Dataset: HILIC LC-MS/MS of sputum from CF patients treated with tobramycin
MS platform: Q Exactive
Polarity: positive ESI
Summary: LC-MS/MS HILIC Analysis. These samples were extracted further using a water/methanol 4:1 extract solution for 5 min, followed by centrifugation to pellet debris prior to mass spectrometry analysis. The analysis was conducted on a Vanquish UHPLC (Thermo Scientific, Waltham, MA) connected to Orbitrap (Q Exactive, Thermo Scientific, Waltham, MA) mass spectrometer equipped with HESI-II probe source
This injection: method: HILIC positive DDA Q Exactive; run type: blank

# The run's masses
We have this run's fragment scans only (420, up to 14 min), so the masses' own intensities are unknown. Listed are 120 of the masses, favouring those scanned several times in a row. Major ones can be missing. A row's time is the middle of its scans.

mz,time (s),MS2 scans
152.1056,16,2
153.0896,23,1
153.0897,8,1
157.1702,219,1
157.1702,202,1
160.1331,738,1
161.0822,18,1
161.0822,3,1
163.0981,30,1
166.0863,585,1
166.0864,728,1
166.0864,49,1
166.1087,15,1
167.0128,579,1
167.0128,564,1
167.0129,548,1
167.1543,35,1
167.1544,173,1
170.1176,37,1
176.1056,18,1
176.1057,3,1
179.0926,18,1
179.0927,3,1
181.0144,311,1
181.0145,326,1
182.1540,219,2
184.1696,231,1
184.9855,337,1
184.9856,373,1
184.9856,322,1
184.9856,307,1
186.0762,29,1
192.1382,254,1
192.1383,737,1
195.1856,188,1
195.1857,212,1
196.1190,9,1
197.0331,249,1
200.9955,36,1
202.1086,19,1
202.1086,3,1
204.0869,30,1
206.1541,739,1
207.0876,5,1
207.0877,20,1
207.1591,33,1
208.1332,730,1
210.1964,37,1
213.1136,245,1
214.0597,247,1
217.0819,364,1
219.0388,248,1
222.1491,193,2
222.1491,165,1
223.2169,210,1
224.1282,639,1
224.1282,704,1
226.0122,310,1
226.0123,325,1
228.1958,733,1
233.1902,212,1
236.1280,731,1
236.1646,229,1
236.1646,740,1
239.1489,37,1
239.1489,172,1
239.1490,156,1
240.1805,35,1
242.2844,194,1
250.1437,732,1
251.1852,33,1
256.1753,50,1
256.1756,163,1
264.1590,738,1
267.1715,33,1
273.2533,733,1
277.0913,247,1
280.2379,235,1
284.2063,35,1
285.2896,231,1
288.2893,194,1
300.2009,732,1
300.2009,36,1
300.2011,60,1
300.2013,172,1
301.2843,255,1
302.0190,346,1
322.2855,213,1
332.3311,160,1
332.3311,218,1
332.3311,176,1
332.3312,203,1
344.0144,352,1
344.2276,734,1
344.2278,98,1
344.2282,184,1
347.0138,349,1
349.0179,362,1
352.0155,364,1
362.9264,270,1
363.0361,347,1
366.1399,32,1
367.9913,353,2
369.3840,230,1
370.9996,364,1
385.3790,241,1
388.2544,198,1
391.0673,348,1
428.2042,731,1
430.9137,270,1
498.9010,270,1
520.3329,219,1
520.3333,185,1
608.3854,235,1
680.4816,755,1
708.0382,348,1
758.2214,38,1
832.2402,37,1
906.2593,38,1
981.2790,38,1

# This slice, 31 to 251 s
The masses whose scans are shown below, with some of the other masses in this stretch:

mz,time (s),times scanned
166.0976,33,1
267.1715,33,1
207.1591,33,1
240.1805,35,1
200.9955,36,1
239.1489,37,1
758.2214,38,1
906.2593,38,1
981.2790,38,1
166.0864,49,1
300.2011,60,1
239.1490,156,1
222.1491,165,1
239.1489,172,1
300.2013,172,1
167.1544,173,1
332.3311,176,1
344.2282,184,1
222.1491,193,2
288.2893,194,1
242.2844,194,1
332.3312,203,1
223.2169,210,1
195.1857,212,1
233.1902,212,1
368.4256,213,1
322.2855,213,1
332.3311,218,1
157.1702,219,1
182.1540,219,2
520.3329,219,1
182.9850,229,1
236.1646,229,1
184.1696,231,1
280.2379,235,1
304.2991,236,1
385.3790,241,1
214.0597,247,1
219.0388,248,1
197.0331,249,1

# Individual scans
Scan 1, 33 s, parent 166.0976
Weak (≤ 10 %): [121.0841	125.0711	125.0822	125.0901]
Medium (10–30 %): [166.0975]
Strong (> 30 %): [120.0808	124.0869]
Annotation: C8H12N3O+; most likely C8H11N3O as [M+H]+. No structure assigned.
Assigned peaks: 166.0975 C8H12N3O+ (precursor); 125.0711 C6H9N2O+ (C2H3N lost); 124.0869 C6H10N3+ (C2H2O lost)

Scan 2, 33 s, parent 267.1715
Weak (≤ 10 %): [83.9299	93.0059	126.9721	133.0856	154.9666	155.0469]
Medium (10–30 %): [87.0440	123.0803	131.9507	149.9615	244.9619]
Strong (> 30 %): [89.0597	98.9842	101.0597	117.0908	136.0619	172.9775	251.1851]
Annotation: Best ion formula, uncertain: C12H28O4P+.

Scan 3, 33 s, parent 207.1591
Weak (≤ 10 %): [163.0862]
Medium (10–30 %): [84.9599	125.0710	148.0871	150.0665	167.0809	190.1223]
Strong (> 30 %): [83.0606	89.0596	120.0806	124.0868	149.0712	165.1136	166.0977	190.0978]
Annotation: Low-mass fragments fit 165.1136 C8H13N4+, 148.0871 C8H10N3+, 124.0868 C6H10N3+, 120.0806 C8H10N+, 89.0596 C4H9O2+, 83.0606 C4H7N2+.

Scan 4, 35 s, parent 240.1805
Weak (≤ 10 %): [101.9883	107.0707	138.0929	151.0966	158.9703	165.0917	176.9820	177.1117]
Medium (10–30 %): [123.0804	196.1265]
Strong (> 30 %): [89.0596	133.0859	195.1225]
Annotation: Likely 3,6,9,12-Tetraoxatetradecan-1-ol, CCOCCOCCOCCOCCO (C10H22O5, [M+NH4]+). Likely class: Organooxygen compounds.
Candidates for C10H22O5 [M+NH4]+, with the chance of each: 3,6,9,12-Tetraoxatetradecan-1-ol, CCOCCOCCOCCOCCO 0.72; not listed 0.28
Assigned peaks: 195.1225 C8H19O5+ (C2H7N lost); 177.1117 C8H17O4+; 151.0966 C6H15O4+ (C4H11NO lost); 123.0804 C8H11O+; 107.0707 C4H11O3+ (C6H15NO2 lost); 89.0596 C4H9O2+

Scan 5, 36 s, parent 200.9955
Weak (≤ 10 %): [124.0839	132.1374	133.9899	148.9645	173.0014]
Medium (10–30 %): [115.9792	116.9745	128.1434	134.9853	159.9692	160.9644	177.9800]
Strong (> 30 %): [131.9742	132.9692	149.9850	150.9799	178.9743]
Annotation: Likely inorganic or metal-containing ion.

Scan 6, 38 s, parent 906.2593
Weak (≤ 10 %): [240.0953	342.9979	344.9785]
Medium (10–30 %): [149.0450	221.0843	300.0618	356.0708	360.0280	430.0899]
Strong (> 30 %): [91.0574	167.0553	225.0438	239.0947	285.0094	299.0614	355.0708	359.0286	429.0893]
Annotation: Likely siloxane background ion.

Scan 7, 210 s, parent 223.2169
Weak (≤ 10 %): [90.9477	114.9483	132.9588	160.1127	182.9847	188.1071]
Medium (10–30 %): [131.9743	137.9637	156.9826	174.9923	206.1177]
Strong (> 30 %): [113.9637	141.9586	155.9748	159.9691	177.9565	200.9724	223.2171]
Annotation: Best ion formula, uncertain: C14H27N2+. Another ion of the same compound would help confirm this. Some main peaks are unassigned, so the spectrum may be mixed.

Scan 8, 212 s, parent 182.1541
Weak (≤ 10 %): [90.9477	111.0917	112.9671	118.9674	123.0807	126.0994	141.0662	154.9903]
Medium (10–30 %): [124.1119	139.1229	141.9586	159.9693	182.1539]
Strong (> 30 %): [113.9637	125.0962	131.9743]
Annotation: C11H20NO+; most likely C11H19NO as [M+H]+. No structure assigned. Some main peaks are unassigned, so the spectrum may be mixed.

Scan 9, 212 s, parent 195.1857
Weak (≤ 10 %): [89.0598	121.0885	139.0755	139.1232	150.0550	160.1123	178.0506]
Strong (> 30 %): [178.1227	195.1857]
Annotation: Unknown.

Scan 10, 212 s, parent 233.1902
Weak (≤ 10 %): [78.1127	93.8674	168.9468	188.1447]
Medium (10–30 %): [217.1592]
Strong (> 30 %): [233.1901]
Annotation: Best ion formula, uncertain: C16H25O+.
Candidates for C16H24O [M+H]+, with the chance of each: C=C1CCCC2(C)C1CCC2C(C)C=CC=O 0.09; 1-(2,6,6-Trimethyl-2-cyclohexen-1-yl)-1,6-heptadien-3-one, C=CCCC(=O)C=CC1C(C)=CCCC1(C)C 0.05; 4-[(4-tert-butylphenyl)methyl]oxane, CC(C)(C)c1ccc(CC2CCOCC2)cc1 0.04; not listed 0.82
Assigned peaks: 233.1901 C16H25O+ (precursor); 217.1592 C15H21O+ (CH4 lost)

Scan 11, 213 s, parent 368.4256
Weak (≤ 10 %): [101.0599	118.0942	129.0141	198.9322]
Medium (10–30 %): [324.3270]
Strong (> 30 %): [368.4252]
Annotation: Best ion formula, uncertain: C25H54N+.

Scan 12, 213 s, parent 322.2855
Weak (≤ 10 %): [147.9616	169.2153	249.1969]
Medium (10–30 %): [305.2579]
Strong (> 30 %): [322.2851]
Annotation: C19H36N3O+; most likely C19H35N3O as [M+H]+. No structure assigned.
Candidates for C19H35N3O [M+H]+, with the chance of each: CC(C)CN1CCC(CNC(=O)C2CC3CCCC(C2)C3N)C1 0.14; CC(C)CN1CCCC1CNC(=O)C1CC2CCCC(C1)C2N 0.04; CC(C)CN1CCC(NC(=O)C2CC3CCCC(C2)C3N)CC1 0.04; not listed 0.78
Assigned peaks: 322.2851 C19H36N3O+ (precursor); 305.2579 C19H33N2O+ (NH3 lost); 249.1969 C15H25N2O+ (C4H11N lost)

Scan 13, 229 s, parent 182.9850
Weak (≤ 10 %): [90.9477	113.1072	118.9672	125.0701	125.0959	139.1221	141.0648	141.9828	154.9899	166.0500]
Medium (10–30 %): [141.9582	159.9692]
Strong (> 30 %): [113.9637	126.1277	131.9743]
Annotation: Likely inorganic or metal-containing ion.

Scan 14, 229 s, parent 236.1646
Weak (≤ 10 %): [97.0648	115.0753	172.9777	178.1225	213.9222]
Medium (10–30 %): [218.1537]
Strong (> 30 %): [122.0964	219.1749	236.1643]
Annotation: C14H22NO2+; most likely C14H21NO2 as [M+H]+. No structure assigned.
Assigned peaks: 236.1643 C14H22NO2+ (precursor); 218.1537 C14H20NO+ (H2O lost); 178.1225 C11H16NO+ (C3H6O lost); 122.0964 C8H12N+ (C6H10O2 lost); 115.0753 C6H11O2+ (C8H11N lost); 97.0648 C6H9O+ (C8H13NO lost)

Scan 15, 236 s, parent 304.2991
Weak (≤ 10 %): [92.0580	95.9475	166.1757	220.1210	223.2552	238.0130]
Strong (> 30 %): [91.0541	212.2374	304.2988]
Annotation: Ion formula C21H38N+; adduct and structure open. Likely class: Benzene and substituted derivatives. A better scan would help confirm this.
Assigned peaks: 304.2988 C21H38N+ (precursor); 212.2374 C14H30N+ (C7H8 lost); 91.0541 C7H7+

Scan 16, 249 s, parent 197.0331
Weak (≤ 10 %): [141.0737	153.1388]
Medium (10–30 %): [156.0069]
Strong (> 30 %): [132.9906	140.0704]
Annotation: Unassigned.

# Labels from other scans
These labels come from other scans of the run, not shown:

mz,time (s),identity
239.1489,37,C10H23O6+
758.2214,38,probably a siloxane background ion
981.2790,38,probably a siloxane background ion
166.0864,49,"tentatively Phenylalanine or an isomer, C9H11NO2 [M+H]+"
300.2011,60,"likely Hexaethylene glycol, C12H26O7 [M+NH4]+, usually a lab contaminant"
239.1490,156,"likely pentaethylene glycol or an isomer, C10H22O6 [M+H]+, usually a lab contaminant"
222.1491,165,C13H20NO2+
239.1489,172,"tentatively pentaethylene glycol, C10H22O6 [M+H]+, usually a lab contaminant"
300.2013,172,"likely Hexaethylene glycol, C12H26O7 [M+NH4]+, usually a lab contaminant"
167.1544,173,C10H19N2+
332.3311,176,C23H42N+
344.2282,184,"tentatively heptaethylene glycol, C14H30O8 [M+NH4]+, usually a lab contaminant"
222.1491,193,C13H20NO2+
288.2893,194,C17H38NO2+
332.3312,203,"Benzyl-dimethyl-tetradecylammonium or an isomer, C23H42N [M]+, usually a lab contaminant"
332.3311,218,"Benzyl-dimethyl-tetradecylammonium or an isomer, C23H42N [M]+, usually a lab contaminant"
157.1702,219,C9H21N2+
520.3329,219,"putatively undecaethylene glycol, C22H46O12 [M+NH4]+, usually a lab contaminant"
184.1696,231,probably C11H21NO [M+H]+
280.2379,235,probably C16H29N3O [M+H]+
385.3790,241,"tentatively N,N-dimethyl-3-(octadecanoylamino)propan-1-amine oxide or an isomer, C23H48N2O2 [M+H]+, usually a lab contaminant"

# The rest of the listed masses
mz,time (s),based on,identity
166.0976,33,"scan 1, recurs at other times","probably C8H11N3O [M+H]+ (perhaps background, or a peak's tail)"
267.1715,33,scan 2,tentatively C12H28O4P+
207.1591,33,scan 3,unassigned
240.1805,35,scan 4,"likely 3,6,9,12-Tetraoxatetradecan-1-ol, C10H22O5 [M+NH4]+, usually a lab contaminant"
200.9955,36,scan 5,probably an inorganic or metal-containing ion
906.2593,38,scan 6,probably a siloxane background ion
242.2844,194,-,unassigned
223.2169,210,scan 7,tentatively C14H27N2+ (the spectrum may be mixed)
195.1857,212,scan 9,unassigned
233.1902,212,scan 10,tentatively C16H25O+
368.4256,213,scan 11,tentatively C25H54N+
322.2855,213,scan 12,probably C19H35N3O [M+H]+
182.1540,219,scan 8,probably C11H19NO [M+H]+ (the spectrum may be mixed)
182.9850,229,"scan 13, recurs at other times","probably an inorganic or metal-containing ion (perhaps background, or a peak's tail)"
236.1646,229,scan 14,probably C14H21NO2 [M+H]+
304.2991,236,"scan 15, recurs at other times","probably C21H38N+ (perhaps background, or a peak's tail)"
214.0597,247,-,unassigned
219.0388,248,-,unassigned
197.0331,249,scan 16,unassigned